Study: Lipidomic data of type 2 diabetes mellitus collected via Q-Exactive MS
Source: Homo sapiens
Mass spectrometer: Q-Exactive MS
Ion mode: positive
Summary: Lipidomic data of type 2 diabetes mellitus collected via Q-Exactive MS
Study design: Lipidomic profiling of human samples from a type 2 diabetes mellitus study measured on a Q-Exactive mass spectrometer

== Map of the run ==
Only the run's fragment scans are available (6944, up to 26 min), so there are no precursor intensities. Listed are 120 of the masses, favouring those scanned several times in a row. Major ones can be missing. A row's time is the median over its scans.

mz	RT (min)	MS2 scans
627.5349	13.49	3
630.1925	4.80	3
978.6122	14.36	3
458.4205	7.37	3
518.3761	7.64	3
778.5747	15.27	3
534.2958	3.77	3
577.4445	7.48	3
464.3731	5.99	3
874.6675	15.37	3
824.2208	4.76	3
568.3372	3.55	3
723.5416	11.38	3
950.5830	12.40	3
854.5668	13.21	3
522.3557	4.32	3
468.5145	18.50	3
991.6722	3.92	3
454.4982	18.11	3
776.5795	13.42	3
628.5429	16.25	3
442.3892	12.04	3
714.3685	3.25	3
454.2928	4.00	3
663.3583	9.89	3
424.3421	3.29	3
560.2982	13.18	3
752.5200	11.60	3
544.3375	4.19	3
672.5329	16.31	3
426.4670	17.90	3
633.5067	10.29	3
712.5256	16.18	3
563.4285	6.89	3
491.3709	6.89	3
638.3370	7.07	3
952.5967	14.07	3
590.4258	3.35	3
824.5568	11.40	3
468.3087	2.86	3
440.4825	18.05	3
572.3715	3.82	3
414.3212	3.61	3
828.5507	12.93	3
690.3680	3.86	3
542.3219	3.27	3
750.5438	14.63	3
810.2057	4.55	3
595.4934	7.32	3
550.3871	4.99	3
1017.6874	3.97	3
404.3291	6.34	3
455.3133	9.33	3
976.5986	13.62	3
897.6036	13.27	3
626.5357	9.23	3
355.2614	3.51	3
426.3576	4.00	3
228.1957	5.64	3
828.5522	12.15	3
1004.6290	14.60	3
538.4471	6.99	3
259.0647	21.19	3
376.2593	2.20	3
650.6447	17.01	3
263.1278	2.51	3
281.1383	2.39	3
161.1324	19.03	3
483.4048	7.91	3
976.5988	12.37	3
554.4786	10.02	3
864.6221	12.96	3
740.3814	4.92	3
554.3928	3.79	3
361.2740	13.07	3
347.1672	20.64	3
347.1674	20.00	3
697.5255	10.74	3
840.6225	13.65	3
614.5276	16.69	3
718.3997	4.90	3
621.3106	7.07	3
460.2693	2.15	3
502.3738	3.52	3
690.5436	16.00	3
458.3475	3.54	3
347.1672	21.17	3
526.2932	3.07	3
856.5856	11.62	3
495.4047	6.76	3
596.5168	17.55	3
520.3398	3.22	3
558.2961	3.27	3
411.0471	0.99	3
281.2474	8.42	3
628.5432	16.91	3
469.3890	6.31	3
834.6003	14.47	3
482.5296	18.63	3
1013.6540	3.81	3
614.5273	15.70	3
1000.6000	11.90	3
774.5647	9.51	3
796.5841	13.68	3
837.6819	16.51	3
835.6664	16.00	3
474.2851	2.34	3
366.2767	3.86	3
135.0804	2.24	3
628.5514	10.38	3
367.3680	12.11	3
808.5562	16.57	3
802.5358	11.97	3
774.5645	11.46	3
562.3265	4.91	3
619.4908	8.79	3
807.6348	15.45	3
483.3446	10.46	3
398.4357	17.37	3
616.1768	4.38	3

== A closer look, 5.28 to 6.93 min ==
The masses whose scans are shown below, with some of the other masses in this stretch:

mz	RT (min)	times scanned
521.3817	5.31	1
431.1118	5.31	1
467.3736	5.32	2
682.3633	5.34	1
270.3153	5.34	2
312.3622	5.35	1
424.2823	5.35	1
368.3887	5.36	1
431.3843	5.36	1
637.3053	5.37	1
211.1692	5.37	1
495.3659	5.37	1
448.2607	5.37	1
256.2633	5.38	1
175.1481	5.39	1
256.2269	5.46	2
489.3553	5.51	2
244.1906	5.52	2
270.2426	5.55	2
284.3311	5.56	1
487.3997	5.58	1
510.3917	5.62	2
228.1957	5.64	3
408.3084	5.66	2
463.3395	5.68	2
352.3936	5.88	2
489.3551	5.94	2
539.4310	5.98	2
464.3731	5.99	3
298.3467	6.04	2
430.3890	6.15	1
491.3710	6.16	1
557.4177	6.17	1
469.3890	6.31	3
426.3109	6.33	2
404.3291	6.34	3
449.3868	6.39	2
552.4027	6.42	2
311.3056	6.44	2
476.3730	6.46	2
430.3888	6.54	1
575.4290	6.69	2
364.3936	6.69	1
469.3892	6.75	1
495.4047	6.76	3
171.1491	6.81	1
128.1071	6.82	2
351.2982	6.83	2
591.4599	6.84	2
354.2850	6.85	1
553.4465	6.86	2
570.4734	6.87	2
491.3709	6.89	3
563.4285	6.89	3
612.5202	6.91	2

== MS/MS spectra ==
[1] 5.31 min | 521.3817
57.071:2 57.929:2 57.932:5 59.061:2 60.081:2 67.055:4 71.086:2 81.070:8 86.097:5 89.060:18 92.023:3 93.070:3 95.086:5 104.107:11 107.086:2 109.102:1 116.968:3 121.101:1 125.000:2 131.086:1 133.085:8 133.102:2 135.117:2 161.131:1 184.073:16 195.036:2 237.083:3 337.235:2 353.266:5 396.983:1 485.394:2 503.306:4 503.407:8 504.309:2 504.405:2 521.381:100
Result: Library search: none. No formula scored well. Small ions: 135.117 C10H15+, 133.102 C10H13+, 131.086 C10H11+, 121.101 C9H13+, 109.102 C8H13+, 107.086 C8H11+, 104.107 C5H14NO+, 95.086 C7H11+, 93.070 C7H9+, 89.060 C4H9O2+, 86.097 C5H12N+, 81.070 C6H9+, 71.086 C5H11+, 67.055 C5H7+, 60.081 C3H10N+, 59.061 C2H7N2+. Often a marker: 104.107 (choline), 89.060 (polyethylene glycol unit); isomers are possible.

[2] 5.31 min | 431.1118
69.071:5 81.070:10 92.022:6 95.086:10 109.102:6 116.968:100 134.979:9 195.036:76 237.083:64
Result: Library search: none. No formula scored well. Small ions: 109.102 C8H13+, 95.086 C7H11+, 81.070 C6H9+.

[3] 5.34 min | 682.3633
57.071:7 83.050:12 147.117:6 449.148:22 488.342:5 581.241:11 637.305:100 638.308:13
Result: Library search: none. No formula scored well. Small ions: 83.050 C5H7O+, 57.071 C4H9+.

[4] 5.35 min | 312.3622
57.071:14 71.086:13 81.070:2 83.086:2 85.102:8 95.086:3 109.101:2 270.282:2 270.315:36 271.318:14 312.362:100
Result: The ion is C21H46N+.

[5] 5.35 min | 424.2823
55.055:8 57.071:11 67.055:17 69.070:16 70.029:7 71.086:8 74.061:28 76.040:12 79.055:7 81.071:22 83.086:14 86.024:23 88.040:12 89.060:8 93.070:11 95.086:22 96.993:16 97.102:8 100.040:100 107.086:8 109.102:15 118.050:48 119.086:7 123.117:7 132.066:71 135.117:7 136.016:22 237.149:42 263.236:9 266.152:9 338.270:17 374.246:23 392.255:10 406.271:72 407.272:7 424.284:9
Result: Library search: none. No formula scored well. Small ions: 132.066 C5H10NO3+, 119.086 C9H11+, 118.050 C4H8NO3+, 109.102 C8H13+, 107.086 C8H11+, 100.040 C4H6NO2+, 97.102 C7H13+, 95.086 C7H11+, 93.070 C7H9+, 89.060 C4H9O2+, 88.040 C3H6NO2+, 86.024 C3H4NO2+, 83.086 C6H11+, 81.071 C6H9+, 79.055 C6H7+, 76.040 C2H6NO2+, 74.061 C3H8NO+, 71.086 C5H11+, 70.029 C3H4NO+, 69.070 C5H9+, 67.055 C5H7+, 55.055 C4H7+.

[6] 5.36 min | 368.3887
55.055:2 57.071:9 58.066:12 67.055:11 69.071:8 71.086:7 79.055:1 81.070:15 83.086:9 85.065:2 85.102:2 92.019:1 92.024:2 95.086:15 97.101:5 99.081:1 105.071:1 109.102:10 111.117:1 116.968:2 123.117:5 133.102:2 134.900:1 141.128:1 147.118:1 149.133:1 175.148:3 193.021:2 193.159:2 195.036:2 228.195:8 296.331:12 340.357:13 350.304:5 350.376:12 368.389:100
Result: Ion C24H50NO+, likely [M+H]+ of C24H49NO; structure open.
Peak formulas, by exact mass:
- m/z 55.055 C4H7+
- m/z 57.071 C4H9+
- m/z 58.066 C3H8N+
- m/z 67.055 C5H7+
- m/z 69.071 C5H9+
- m/z 71.086 C5H11+
- m/z 79.055 C6H7+
- m/z 81.070 C6H9+
- m/z 83.086 C6H11+
- m/z 85.065 C5H9O+
- m/z 85.102 C6H13+
- m/z 95.086 C7H11+
- m/z 97.101 C7H13+
- m/z 99.081 C6H11O+
- m/z 109.102 C8H13+
- m/z 111.117 C8H15+
- m/z 123.117 C9H15+
- m/z 141.128 C9H17O+
- m/z 149.133 C11H17+
- m/z 368.389 precursor

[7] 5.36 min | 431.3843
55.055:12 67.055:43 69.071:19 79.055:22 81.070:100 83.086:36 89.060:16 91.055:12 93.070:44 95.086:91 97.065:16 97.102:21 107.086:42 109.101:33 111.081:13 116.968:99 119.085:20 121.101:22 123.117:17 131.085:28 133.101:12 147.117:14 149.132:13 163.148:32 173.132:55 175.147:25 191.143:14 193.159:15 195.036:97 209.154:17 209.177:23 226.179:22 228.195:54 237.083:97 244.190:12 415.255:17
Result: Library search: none. No formula scored well. Small ions: 133.101 C10H13+, 111.081 C7H11O+, 109.101 C8H13+, 107.086 C8H11+, 97.102 C7H13+, 97.065 C6H9O+, 95.086 C7H11+, 93.070 C7H9+, 91.055 C7H7+, 89.060 C4H9O2+, 83.086 C6H11+, 81.070 C6H9+, 79.055 C6H7+, 69.071 C5H9+, 67.055 C5H7+. Often a marker: 89.060 (polyethylene glycol unit); isomers are possible.

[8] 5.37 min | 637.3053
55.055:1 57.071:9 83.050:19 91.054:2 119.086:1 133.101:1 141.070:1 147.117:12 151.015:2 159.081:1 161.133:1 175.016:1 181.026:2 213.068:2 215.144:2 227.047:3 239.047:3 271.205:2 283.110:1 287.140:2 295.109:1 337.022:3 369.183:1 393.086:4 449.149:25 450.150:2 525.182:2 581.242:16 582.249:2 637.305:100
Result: Ion C33H51O8P2+, likely [M+H]+ of C33H50O8P2; structure open.

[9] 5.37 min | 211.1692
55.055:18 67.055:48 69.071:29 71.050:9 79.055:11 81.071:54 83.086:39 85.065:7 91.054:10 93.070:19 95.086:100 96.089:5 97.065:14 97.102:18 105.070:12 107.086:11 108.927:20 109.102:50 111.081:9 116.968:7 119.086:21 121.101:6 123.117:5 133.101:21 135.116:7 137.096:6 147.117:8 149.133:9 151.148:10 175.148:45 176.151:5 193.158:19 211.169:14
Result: Probably FA 13:1;O, C13H24O3, as [M+H-H2O]+.
Peak formulas, by exact mass:
- m/z 55.055 C4H7+
- m/z 67.055 C5H7+
- m/z 69.071 C5H9+
- m/z 71.050 C4H7O+
- m/z 79.055 C6H7+
- m/z 81.071 C6H9+
- m/z 83.086 C6H11+
- m/z 85.065 C5H9O+
- m/z 91.054 C7H7+
- m/z 93.070 C7H9+
- m/z 95.086 C7H11+
- m/z 97.065 C6H9O+
- m/z 97.102 C7H13+
- m/z 105.070 C8H9+
- m/z 107.086 C8H11+
- m/z 109.102 C8H13+
- m/z 111.081 C7H11O+
- m/z 121.101 C9H13+ (C4H10O2 lost)
- m/z 123.117 C9H15+ (C4H8O2 lost)
- m/z 133.101 C10H13+
- m/z 135.116 C10H15+ (C3H8O2 lost)
- m/z 137.096 C9H13O+ (C4H10O lost)
- m/z 147.117 C11H15+
- m/z 149.133 C11H17+ (C2H6O2 lost)
- m/z 151.148 C11H19+ (C2H4O2 lost)
- m/z 175.148 C13H19+ (2 H2O lost)
- m/z 193.158 C13H21O+ (H2O lost)
- m/z 211.169 precursor

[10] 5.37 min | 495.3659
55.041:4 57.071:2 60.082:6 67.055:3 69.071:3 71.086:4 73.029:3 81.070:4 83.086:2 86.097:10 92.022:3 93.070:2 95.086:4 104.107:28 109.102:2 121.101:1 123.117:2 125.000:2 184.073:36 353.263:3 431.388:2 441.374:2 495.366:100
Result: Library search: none. No formula scored well. Small ions: 104.107 C5H14NO+, 95.086 C7H11+, 86.097 C5H12N+, 81.070 C6H9+, 73.029 C3H5O2+, 71.086 C5H11+, 69.071 C5H9+, 67.055 C5H7+. Often a marker: 104.107 (choline); isomers are possible.

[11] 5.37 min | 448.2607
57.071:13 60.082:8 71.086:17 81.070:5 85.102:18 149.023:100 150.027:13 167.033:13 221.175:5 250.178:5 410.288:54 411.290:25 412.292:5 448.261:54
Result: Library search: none. No formula scored well. Small ions: 85.102 C6H13+, 81.070 C6H9+, 71.086 C5H11+.

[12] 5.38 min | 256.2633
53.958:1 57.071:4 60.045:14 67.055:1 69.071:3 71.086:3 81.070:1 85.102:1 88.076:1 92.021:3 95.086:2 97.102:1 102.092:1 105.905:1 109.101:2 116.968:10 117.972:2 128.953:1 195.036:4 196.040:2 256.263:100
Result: Best ion formula, uncertain: C16H34NO+.
Peak formulas, by exact mass:
- m/z 57.071 C4H9+
- m/z 60.045 C2H6NO+
- m/z 67.055 C5H7+
- m/z 69.071 C5H9+
- m/z 71.086 C5H11+
- m/z 81.070 C6H9+
- m/z 85.102 C6H13+
- m/z 88.076 C4H10NO+
- m/z 95.086 C7H11+
- m/z 97.102 C7H13+
- m/z 102.092 C5H12NO+
- m/z 109.101 C8H13+
- m/z 256.263 precursor
Possible structures for C16H33NO [M+H]+ (probability):
- N-tetradecylacetamide, CCCCCCCCCCCCCCNC(C)=O: 33%
- not listed: 67%

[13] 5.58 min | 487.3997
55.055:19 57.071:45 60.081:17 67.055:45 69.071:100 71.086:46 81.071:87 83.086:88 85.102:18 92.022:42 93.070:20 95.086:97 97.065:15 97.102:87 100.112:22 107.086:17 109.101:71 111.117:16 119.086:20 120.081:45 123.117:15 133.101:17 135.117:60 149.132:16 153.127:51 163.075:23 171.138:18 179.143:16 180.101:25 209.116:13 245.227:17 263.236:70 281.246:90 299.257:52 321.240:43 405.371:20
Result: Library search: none. No formula scored well. Small ions: 135.117 C10H15+, 123.117 C9H15+, 120.081 C8H10N+, 119.086 C9H11+, 111.117 C8H15+, 109.101 C8H13+, 107.086 C8H11+, 100.112 C6H14N+, 97.102 C7H13+, 97.065 C6H9O+, 95.086 C7H11+, 93.070 C7H9+, 85.102 C6H13+, 83.086 C6H11+, 81.071 C6H9+, 71.086 C5H11+, 69.071 C5H9+, 67.055 C5H7+, 60.081 C3H10N+. Often a marker: 120.081 (phenylalanine immonium); isomers are possible.

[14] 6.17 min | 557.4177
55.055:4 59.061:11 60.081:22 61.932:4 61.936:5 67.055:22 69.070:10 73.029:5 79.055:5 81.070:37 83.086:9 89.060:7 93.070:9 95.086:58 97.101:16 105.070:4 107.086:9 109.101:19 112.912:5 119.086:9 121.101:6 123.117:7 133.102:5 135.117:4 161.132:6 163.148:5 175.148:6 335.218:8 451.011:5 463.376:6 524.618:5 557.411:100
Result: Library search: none. No formula scored well. Small ions: 135.117 C10H15+, 133.102 C10H13+, 123.117 C9H15+, 121.101 C9H13+, 119.086 C9H11+, 109.101 C8H13+, 107.086 C8H11+, 105.070 C8H9+, 97.101 C7H13+, 95.086 C7H11+, 93.070 C7H9+, 89.060 C4H9O2+, 83.086 C6H11+, 81.070 C6H9+, 79.055 C6H7+, 73.029 C3H5O2+, 69.070 C5H9+, 67.055 C5H7+, 60.081 C3H10N+, 59.061 C2H7N2+.

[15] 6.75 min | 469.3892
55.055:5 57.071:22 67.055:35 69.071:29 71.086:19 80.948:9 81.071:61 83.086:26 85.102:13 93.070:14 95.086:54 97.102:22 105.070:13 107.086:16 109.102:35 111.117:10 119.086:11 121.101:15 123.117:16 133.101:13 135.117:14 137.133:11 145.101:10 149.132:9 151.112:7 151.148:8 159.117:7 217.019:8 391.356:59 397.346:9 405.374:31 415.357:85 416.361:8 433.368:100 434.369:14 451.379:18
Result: Ion C28H53O5+, likely [M+H]+ of C28H52O5; structure open.
Peak formulas, by exact mass:
- m/z 55.055 C4H7+
- m/z 57.071 C4H9+
- m/z 67.055 C5H7+
- m/z 69.071 C5H9+
- m/z 71.086 C5H11+
- m/z 81.071 C6H9+
- m/z 83.086 C6H11+
- m/z 85.102 C6H13+
- m/z 93.070 C7H9+
- m/z 95.086 C7H11+
- m/z 97.102 C7H13+
- m/z 105.070 C8H9+
- m/z 107.086 C8H11+
- m/z 109.102 C8H13+
- m/z 111.117 C8H15+
- m/z 119.086 C9H11+
- m/z 121.101 C9H13+
- m/z 123.117 C9H15+
- m/z 133.101 C10H13+
- m/z 135.117 C10H15+
- m/z 137.133 C10H17+
- m/z 145.101 C11H13+
- m/z 149.132 C11H17+
- m/z 151.112 C10H15O+
- m/z 151.148 C11H19+
- m/z 159.117 C12H15+
- m/z 405.374 C27H49O2+ (CH2O2 + H2O lost)
- m/z 433.368 C28H49O3+ (2 H2O lost)
- m/z 451.379 C28H51O4+ (H2O lost)

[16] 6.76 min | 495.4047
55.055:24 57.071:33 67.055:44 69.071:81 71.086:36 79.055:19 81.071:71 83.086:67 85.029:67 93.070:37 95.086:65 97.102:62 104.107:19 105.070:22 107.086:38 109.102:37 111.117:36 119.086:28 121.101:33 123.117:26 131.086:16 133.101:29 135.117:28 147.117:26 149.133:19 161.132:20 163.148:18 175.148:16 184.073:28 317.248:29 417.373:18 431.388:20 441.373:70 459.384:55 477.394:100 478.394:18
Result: The ion is C30H55O5+.
Peak formulas, by exact mass:
- m/z 55.055 C4H7+
- m/z 57.071 C4H9+
- m/z 67.055 C5H7+
- m/z 69.071 C5H9+
- m/z 71.086 C5H11+
- m/z 79.055 C6H7+
- m/z 81.071 C6H9+
- m/z 83.086 C6H11+
- m/z 85.029 C4H5O2+
- m/z 93.070 C7H9+
- m/z 95.086 C7H11+
- m/z 97.102 C7H13+
- m/z 105.070 C8H9+
- m/z 107.086 C8H11+
- m/z 109.102 C8H13+
- m/z 111.117 C8H15+
- m/z 119.086 C9H11+
- m/z 121.101 C9H13+
- m/z 123.117 C9H15+
- m/z 131.086 C10H11+
- m/z 133.101 C10H13+
- m/z 135.117 C10H15+
- m/z 147.117 C11H15+
- m/z 149.133 C11H17+
- m/z 161.132 C12H17+
- m/z 163.148 C12H19+
- m/z 175.148 C13H19+
- m/z 417.373 C28H49O2+ (C2H6O3 lost)
- m/z 459.384 C30H51O3+ (2 H2O lost)
- m/z 477.394 C30H53O4+ (H2O lost)

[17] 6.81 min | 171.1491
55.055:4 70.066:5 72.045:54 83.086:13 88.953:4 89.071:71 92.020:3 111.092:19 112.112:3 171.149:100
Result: Ion C9H19N2O+, likely [M+H]+ of C9H18N2O; structure open.
Peak formulas, by exact mass:
- m/z 55.055 C4H7+
- m/z 70.066 C4H8N+
- m/z 72.045 C3H6NO+ (C6H13N lost)
- m/z 83.086 C6H11+ (C3H8N2O lost)
- m/z 89.071 C3H9N2O+ (C6H10 lost)
- m/z 111.092 C6H11N2+ (C3H8O lost)
- m/z 112.112 C7H14N+ (C2H5NO lost)
- m/z 171.149 precursor
Possible structures for C9H18N2O [M+H]+ (probability):
- 3-Cyclohexyl-1,1-dimethylurea, CN(C)C(=O)NC1CCCCC1: 28%
- not listed: 72%

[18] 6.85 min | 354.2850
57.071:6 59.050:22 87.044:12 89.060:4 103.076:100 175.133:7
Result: Ion C17H40NO6+, likely [M+NH4]+ of C17H36O6; structure open. Likely class: Organooxygen compounds.
Peak formulas, by exact mass:
- m/z 57.071 C4H9+
- m/z 59.050 C3H7O+
- m/z 87.044 C4H7O2+
- m/z 89.060 C4H9O2+
- m/z 103.076 C5H11O2+
- m/z 175.133 C9H19O3+
Possible structures for C17H36O6 [M+NH4]+ (probability):
- CCCCOCCOCCOCOCCOCCOCCCC: 42%
- not listed: 58%

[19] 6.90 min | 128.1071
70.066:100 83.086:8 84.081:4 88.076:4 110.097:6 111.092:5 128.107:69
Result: The ion is C7H14NO+.
Peak formulas, by exact mass:
- m/z 70.066 C4H8N+ (C3H6O lost)
- m/z 83.086 C6H11+ (CH3NO lost)
- m/z 84.081 C5H10N+ (C2H4O lost)
- m/z 88.076 C4H10NO+ (C3H4 lost)
- m/z 110.097 C7H12N+ (H2O lost)
- m/z 128.107 precursor

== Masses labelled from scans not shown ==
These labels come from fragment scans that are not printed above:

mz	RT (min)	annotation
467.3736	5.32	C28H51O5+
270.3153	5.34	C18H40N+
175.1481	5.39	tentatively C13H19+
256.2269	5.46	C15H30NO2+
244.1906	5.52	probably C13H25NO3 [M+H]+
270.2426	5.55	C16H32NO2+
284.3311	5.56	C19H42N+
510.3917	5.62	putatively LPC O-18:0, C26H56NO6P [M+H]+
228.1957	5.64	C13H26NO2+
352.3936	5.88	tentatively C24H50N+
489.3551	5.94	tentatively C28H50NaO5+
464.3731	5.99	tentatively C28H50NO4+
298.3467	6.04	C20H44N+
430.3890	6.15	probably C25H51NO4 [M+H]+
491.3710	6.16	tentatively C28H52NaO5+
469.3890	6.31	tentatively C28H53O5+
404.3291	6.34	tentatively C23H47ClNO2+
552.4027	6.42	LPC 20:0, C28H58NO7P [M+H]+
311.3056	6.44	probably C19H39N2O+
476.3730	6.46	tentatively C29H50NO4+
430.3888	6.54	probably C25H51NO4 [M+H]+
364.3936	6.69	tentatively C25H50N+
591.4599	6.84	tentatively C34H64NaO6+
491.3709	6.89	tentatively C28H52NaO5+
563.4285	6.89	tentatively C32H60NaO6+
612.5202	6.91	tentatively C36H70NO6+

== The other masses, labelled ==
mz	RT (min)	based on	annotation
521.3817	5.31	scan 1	unassigned
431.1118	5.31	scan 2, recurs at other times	unassigned (perhaps background, or a peak's tail)
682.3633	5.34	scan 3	unassigned
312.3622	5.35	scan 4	probably C21H46N+
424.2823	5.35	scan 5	unassigned
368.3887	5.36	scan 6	probably C24H49NO [M+H]+
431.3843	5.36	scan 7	unassigned
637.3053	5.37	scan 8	probably C33H50O8P2 [M+H]+
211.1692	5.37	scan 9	likely FA 13:1;O, C13H24O3 [M+H-H2O]+
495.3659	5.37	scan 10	unassigned
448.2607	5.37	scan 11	unassigned
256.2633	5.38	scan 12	tentatively C16H34NO+
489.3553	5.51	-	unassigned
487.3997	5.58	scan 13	unassigned
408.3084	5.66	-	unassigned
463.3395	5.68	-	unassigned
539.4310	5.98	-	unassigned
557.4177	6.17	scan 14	unassigned
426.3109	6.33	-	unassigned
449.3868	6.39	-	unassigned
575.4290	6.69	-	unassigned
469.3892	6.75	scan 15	probably C28H52O5 [M+H]+
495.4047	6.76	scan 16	C30H55O5+
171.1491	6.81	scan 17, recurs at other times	probably C9H18N2O [M+H]+ (perhaps background, or a peak's tail)
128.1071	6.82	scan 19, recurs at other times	C7H14NO+ (perhaps background, or a peak's tail)
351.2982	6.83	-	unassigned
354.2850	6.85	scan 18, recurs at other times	probably C17H36O6 [M+NH4]+ (perhaps background, or a peak's tail)
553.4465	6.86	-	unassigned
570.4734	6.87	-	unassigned